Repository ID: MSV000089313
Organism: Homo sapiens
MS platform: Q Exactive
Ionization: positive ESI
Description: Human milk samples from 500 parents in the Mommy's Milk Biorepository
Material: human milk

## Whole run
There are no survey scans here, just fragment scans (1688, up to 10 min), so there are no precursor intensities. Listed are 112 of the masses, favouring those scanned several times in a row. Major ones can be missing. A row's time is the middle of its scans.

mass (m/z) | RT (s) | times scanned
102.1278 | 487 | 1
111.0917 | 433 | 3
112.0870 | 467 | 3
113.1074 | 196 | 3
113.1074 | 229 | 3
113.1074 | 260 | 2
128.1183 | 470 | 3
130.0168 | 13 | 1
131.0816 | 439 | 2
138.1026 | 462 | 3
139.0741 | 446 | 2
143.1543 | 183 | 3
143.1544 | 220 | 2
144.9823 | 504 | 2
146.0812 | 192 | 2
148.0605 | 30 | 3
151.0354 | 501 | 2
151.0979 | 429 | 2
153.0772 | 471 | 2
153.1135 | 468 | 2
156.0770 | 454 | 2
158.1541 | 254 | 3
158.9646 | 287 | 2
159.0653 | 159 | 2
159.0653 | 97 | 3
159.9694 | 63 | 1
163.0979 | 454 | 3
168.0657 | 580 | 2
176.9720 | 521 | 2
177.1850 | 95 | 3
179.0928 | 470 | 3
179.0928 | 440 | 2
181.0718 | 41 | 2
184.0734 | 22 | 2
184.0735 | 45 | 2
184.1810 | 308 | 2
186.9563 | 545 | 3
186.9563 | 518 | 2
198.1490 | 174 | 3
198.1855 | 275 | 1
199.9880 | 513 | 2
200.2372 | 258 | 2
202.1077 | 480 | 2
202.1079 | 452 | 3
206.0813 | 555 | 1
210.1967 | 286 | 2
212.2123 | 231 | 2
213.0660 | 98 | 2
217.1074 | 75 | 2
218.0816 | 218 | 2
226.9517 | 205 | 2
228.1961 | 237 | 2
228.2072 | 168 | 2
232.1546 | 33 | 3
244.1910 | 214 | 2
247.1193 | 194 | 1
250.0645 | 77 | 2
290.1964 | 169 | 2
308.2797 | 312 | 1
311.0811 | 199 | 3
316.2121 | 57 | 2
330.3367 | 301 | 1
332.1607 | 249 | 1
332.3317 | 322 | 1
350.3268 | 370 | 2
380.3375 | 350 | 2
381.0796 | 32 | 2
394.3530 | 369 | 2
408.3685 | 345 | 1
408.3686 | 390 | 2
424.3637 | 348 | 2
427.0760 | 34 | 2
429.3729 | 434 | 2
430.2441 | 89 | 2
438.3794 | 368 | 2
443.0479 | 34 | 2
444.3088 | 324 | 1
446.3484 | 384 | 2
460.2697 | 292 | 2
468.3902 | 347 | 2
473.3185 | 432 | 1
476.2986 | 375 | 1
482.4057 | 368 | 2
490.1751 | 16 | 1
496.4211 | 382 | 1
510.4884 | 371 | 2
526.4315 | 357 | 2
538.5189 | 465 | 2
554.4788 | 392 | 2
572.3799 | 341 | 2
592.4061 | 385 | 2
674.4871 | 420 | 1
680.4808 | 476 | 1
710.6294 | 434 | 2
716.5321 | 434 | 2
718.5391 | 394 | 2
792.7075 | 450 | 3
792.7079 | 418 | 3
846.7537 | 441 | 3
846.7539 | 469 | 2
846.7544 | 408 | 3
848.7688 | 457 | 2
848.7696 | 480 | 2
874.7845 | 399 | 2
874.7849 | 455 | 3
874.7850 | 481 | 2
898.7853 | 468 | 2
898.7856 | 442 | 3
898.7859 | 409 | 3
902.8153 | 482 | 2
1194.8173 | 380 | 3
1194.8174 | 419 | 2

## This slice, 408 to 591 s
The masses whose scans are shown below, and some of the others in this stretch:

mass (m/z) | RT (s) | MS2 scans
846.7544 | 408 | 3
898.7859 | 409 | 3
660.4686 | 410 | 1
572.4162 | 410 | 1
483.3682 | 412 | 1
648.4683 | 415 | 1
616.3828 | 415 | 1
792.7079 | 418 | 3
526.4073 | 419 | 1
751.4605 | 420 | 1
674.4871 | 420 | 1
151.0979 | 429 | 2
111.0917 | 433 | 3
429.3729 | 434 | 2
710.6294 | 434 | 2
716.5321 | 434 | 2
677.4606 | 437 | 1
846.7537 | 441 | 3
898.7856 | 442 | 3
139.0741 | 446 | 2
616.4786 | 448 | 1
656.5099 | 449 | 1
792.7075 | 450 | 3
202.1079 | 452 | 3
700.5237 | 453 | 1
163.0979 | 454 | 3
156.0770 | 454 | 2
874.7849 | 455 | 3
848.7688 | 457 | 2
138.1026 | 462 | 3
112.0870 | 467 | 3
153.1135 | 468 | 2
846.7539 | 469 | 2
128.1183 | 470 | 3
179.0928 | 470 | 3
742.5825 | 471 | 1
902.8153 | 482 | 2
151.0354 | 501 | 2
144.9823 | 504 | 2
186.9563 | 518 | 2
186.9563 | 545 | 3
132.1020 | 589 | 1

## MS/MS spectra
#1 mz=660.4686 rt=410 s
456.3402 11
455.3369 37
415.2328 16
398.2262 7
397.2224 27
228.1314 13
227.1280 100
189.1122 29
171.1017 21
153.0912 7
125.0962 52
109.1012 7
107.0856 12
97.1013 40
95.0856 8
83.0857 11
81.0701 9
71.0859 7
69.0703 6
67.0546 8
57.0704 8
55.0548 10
Ion C35H66NO10+, likely [M+NH4]+ of C35H62O10; structure open. Estimated probability 0.97.
Peak formulas, by exact mass:
  m/z 455.3369 C26H47O6+
  m/z 415.2328 C21H35O8+
  m/z 227.1280 C12H19O4+
  m/z 189.1122 C9H17O4+
  m/z 171.1017 C9H15O3+
  m/z 153.0912 C9H13O2+
  m/z 125.0962 C8H13O+
  m/z 109.1012 C8H13+
  m/z 107.0856 C8H11+
  m/z 97.1013 C7H13+
  m/z 95.0856 C7H11+
  m/z 83.0857 C6H11+
  m/z 81.0701 C6H9+
  m/z 71.0859 C5H11+
  m/z 69.0703 C5H9+
  m/z 67.0546 C5H7+
  m/z 57.0704 C4H9+
  m/z 55.0548 C4H7+

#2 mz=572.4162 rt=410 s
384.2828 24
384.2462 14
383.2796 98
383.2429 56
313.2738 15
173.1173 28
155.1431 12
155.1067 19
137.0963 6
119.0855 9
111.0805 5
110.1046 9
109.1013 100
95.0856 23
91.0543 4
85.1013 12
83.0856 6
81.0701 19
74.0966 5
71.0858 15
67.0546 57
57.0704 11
Tentative composition C31H58NO8+.
Peak formulas, by exact mass:
  m/z 383.2796 C22H39O5+
  m/z 383.2429 C21H35O6+
  m/z 313.2738 C19H37O3+
  m/z 173.1173 C9H17O3+
  m/z 155.1431 C10H19O+
  m/z 155.1067 C9H15O2+
  m/z 137.0963 C9H13O+
  m/z 119.0855 C9H11+
  m/z 111.0805 C7H11O+
  m/z 109.1013 C8H13+
  m/z 95.0856 C7H11+
  m/z 91.0543 C7H7+
  m/z 85.1013 C6H13+
  m/z 83.0856 C6H11+
  m/z 81.0701 C6H9+
  m/z 71.0858 C5H11+
  m/z 67.0546 C5H7+
  m/z 57.0704 C4H9+

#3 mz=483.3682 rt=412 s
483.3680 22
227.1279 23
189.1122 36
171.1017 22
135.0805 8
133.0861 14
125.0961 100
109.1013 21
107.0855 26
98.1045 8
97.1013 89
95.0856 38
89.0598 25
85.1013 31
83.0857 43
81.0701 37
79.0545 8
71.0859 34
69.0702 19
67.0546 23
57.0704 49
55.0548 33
Formula only (level 4): ion C28H51O6+; adduct uncertain.
Peak formulas, by exact mass:
  m/z 483.3680 C28H51O6+ precursor
  m/z 227.1279 C12H19O4+
  m/z 189.1122 C9H17O4+
  m/z 171.1017 C9H15O3+
  m/z 135.0805 C9H11O+
  m/z 125.0961 C8H13O+
  m/z 109.1013 C8H13+
  m/z 107.0855 C8H11+
  m/z 97.1013 C7H13+
  m/z 95.0856 C7H11+
  m/z 85.1013 C6H13+
  m/z 83.0857 C6H11+
  m/z 81.0701 C6H9+
  m/z 79.0545 C6H7+
  m/z 71.0859 C5H11+
  m/z 69.0702 C5H9+
  m/z 67.0546 C5H7+
  m/z 57.0704 C4H9+
  m/z 55.0548 C4H7+

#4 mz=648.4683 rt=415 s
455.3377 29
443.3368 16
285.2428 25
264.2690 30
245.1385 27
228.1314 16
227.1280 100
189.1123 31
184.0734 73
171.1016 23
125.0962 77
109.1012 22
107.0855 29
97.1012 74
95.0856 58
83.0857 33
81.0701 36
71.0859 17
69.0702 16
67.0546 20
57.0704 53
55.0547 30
Tentative formulas, best first: C34H66NO10+ 0.75. Under C34H66NO10+: fragment formulas: 455.3377 C26H47O6+, 443.3368 C25H47O6+, 285.2428 C17H33O3+, 264.2690 C18H34N+, 245.1385 C12H21O5+, 227.1280 C12H19O4+, 189.1123 C9H17O4+, 171.1016 C9H15O3+, 125.0962 C8H13O+, 109.1012 C8H13+, 107.0855 C8H11+, 97.1012 C7H13+, 95.0856 C7H11+, 83.0857 C6H11+, 81.0701 C6H9+, 71.0859 C5H11+, 69.0702 C5H9+, 67.0546 C5H7+, 57.0704 C4H9+, 55.0547 C4H7+.

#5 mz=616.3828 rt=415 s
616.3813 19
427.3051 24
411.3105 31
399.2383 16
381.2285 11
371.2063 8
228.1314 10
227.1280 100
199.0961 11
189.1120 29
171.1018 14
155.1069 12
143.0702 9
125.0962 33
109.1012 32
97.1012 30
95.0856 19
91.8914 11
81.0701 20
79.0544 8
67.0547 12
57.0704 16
Low-mass fragments fit 171.1018 C9H15O3+, 155.1069 C9H15O2+, 143.0702 C7H11O3+, 125.0962 C8H13O+, 109.1012 C8H13+, 97.1012 C7H13+, 95.0856 C7H11+, 81.0701 C6H9+, 79.0544 C6H7+, 67.0547 C5H7+, 57.0704 C4H9+. Tentative formulas, best first: C35H54NO8+ 0.15.

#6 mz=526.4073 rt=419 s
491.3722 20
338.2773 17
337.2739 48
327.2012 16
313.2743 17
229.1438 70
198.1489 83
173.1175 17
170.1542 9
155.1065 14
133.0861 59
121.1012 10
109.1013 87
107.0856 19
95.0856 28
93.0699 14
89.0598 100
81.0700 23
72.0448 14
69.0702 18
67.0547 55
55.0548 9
Low-mass fragments fit 173.1175 C9H17O3+, 170.1542 C10H20NO+, 155.1065 C9H15O2+, 133.0861 C6H13O3+, 121.1012 C9H13+, 109.1013 C8H13+, 107.0856 C8H11+, 95.0856 C7H11+, 93.0699 C7H9+, 89.0598 C4H9O2+, 81.0700 C6H9+, 72.0448 C3H6NO+, 69.0702 C5H9+, 67.0547 C5H7+, 55.0548 C4H7+.

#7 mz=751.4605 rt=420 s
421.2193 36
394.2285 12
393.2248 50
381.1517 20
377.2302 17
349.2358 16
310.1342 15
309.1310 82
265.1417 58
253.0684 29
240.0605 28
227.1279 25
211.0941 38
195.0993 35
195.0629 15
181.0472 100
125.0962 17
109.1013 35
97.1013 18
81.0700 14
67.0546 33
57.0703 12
Ion C39H68NaO12+, likely [M+Na]+ of C39H68O12; structure open. This ion alone may not settle the call. Estimated probability 0.71.
Peak formulas, by exact mass:
  m/z 421.2193 C21H34NaO7+
  m/z 393.2248 C20H34NaO6+
  m/z 381.1517 C17H26NaO8+
  m/z 377.2302 C20H34NaO5+
  m/z 349.2358 C19H34NaO4+
  m/z 309.1310 C14H22NaO6+
  m/z 265.1417 C13H22NaO4+
  m/z 253.0684 C10H14NaO6+
  m/z 227.1279 C12H19O4+
  m/z 211.0941 C9H16NaO4+
  m/z 195.0993 C9H16NaO3+
  m/z 195.0629 C8H12NaO4+
  m/z 181.0472 C7H10NaO4+
  m/z 125.0962 C8H13O+
  m/z 109.1013 C8H13+
  m/z 97.1013 C7H13+
  m/z 81.0700 C6H9+
  m/z 67.0546 C5H7+
  m/z 57.0703 C4H9+

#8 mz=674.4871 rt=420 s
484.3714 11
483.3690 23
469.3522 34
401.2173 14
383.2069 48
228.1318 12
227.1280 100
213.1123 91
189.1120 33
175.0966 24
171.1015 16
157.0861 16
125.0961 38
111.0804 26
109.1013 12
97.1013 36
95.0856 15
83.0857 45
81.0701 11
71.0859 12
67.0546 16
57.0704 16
Tentative composition C36H68NO10+.
Peak formulas, by exact mass:
  m/z 483.3690 C28H51O6+
  m/z 469.3522 C27H49O6+
  m/z 401.2173 C20H33O8+
  m/z 227.1280 C12H19O4+
  m/z 213.1123 C11H17O4+
  m/z 189.1120 C9H17O4+
  m/z 175.0966 C8H15O4+
  m/z 171.1015 C9H15O3+
  m/z 157.0861 C8H13O3+
  m/z 125.0961 C8H13O+
  m/z 111.0804 C7H11O+
  m/z 109.1013 C8H13+
  m/z 97.1013 C7H13+
  m/z 95.0856 C7H11+
  m/z 83.0857 C6H11+
  m/z 81.0701 C6H9+
  m/z 71.0859 C5H11+
  m/z 67.0546 C5H7+
  m/z 57.0704 C4H9+

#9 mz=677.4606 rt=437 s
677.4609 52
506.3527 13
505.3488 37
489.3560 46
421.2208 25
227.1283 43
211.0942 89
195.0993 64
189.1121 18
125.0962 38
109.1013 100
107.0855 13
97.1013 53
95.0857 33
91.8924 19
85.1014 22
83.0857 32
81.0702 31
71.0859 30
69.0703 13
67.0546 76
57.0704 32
Tentative composition C37H66NaO9+.
Peak formulas, by exact mass:
  m/z 677.4609 C37H66NaO9+ precursor
  m/z 505.3488 C28H50NaO6+
  m/z 489.3560 C28H50NaO5+
  m/z 421.2208 C21H34NaO7+
  m/z 227.1283 C12H19O4+
  m/z 211.0942 C9H16NaO4+
  m/z 195.0993 C9H16NaO3+
  m/z 189.1121 C9H17O4+
  m/z 125.0962 C8H13O+
  m/z 109.1013 C8H13+
  m/z 107.0855 C8H11+
  m/z 97.1013 C7H13+
  m/z 95.0857 C7H11+
  m/z 85.1014 C6H13+
  m/z 83.0857 C6H11+
  m/z 81.0702 C6H9+
  m/z 71.0859 C5H11+
  m/z 69.0703 C5H9+
  m/z 67.0546 C5H7+
  m/z 57.0704 C4H9+

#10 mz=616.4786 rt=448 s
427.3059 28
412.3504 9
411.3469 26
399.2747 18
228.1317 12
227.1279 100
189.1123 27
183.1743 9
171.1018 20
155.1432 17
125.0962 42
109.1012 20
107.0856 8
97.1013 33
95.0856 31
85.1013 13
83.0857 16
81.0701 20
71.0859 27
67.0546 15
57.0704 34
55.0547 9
Tentative composition C34H66NO8+.
Peak formulas, by exact mass:
  m/z 427.3059 C24H43O6+
  m/z 411.3469 C25H47O4+
  m/z 399.2747 C22H39O6+
  m/z 227.1279 C12H19O4+
  m/z 189.1123 C9H17O4+
  m/z 183.1743 C12H23O+
  m/z 171.1018 C9H15O3+
  m/z 155.1432 C10H19O+
  m/z 125.0962 C8H13O+
  m/z 109.1012 C8H13+
  m/z 107.0856 C8H11+
  m/z 97.1013 C7H13+
  m/z 95.0856 C7H11+
  m/z 85.1013 C6H13+
  m/z 83.0857 C6H11+
  m/z 81.0701 C6H9+
  m/z 71.0859 C5H11+
  m/z 67.0546 C5H7+
  m/z 57.0704 C4H9+
  m/z 55.0547 C4H7+

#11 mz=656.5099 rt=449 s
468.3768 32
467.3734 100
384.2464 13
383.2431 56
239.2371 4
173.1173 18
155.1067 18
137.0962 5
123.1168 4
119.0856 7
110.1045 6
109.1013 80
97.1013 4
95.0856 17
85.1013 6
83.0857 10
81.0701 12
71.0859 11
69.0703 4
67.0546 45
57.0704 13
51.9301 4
Tentative composition C37H70NO8+.
Peak formulas, by exact mass:
  m/z 467.3734 C28H51O5+
  m/z 383.2431 C21H35O6+
  m/z 239.2371 C16H31O+
  m/z 173.1173 C9H17O3+
  m/z 155.1067 C9H15O2+
  m/z 137.0962 C9H13O+
  m/z 119.0856 C9H11+
  m/z 109.1013 C8H13+
  m/z 95.0856 C7H11+
  m/z 85.1013 C6H13+
  m/z 83.0857 C6H11+
  m/z 81.0701 C6H9+
  m/z 71.0859 C5H11+
  m/z 69.0703 C5H9+
  m/z 67.0546 C5H7+
  m/z 57.0704 C4H9+

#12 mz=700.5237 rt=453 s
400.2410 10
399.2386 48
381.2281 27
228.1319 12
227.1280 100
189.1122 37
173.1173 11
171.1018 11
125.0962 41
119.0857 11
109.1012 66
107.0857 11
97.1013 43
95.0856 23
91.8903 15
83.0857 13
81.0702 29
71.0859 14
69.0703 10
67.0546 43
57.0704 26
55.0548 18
Low-mass fragments fit 173.1173 C9H17O3+, 171.1018 C9H15O3+, 125.0962 C8H13O+, 119.0857 C9H11+, 109.1012 C8H13+, 107.0857 C8H11+, 97.1013 C7H13+, 95.0856 C7H11+, 83.0857 C6H11+, 81.0702 C6H9+, 71.0859 C5H11+, 69.0703 C5H9+, 67.0546 C5H7+, 57.0704 C4H9+, 55.0548 C4H7+.

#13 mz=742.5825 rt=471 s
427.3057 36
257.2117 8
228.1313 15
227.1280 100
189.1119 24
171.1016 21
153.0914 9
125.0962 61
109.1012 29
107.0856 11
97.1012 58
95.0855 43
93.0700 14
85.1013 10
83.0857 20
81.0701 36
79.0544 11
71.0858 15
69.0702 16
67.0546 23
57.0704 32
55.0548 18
Tentative formulas, best first: C42H80NO9+ 0.85. The first would be C42H79NO9 as [M+H]+. Under C42H80NO9+: assigned ions: 427.3057 C24H43O6+, 257.2117 C15H29O3+, 227.1280 C12H19O4+, 189.1119 C9H17O4+, 171.1016 C9H15O3+, 153.0914 C9H13O2+, 125.0962 C8H13O+, 109.1012 C8H13+, 107.0856 C8H11+, 97.1012 C7H13+, 95.0855 C7H11+, 93.0700 C7H9+, 85.1013 C6H13+, 83.0857 C6H11+, 81.0701 C6H9+, 79.0544 C6H7+, 71.0858 C5H11+, 69.0702 C5H9+, 67.0546 C5H7+, 57.0704 C4H9+, 55.0548 C4H7+.

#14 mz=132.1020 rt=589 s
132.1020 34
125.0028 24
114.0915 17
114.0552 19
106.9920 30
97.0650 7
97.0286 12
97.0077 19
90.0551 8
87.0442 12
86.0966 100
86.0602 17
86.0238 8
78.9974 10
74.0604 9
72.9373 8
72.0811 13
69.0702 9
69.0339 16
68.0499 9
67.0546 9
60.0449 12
Ion C6H14NO2+, likely [M+H]+ of C6H13NO2; structure open. Estimated probability 0.84.
Peak formulas, by exact mass:
  m/z 132.1020 C6H14NO2+ precursor
  m/z 114.0915 C6H12NO+ (loss of H2O)
  m/z 97.0650 C6H9O+ (loss of H2O + NH3)
  m/z 90.0551 C3H8NO2+ (loss of C3H6)
  m/z 87.0442 C4H7O2+ (loss of C2H7N)
  m/z 86.0966 C5H12N+ (loss of CH2O2)
  m/z 86.0602 C4H8NO+ (loss of C2H6O)
  m/z 74.0604 C3H8NO+ (loss of C3H6O)
  m/z 72.0811 C4H10N+ (loss of C2H4O2)
  m/z 69.0702 C5H9+ (loss of CH5NO2)
  m/z 69.0339 C4H5O+
  m/z 68.0499 C4H6N+
  m/z 67.0546 C5H7+
  m/z 60.0449 C2H6NO+ (loss of C4H8O)

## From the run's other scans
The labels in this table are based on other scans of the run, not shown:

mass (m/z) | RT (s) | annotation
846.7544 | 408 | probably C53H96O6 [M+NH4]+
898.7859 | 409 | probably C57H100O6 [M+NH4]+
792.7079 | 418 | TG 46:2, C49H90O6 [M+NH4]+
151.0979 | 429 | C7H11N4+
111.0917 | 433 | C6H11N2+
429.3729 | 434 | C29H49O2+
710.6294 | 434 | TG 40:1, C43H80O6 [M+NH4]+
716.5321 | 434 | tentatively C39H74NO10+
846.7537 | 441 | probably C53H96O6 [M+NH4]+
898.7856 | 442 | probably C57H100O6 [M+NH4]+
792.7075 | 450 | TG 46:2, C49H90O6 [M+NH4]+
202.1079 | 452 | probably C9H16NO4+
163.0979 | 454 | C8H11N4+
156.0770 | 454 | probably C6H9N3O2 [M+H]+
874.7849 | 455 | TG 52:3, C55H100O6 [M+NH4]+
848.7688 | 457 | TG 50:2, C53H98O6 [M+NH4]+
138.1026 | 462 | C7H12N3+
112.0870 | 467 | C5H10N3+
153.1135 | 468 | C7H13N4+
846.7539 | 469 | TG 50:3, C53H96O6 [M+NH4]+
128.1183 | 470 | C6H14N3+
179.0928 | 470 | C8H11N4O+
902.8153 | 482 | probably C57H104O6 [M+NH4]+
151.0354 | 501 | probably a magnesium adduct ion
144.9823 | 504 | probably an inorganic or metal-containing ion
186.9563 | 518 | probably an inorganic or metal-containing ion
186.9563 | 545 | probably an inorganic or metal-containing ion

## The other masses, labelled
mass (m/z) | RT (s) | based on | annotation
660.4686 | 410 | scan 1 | probably C35H62O10 [M+NH4]+
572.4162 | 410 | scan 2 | tentatively C31H58NO8+
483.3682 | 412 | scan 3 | C28H51O6+
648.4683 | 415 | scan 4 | unknown
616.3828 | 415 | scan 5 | unknown
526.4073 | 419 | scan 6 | unknown
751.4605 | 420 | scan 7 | probably C39H68O12 [M+Na]+
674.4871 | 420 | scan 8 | tentatively C36H68NO10+
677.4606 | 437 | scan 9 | tentatively C37H66NaO9+
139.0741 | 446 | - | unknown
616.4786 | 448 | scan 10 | tentatively C34H66NO8+
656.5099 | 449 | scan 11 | tentatively C37H70NO8+
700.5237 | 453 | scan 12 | unknown
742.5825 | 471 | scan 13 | unknown
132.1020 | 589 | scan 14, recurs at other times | probably C6H13NO2 [M+H]+ (perhaps background, or a peak's tail)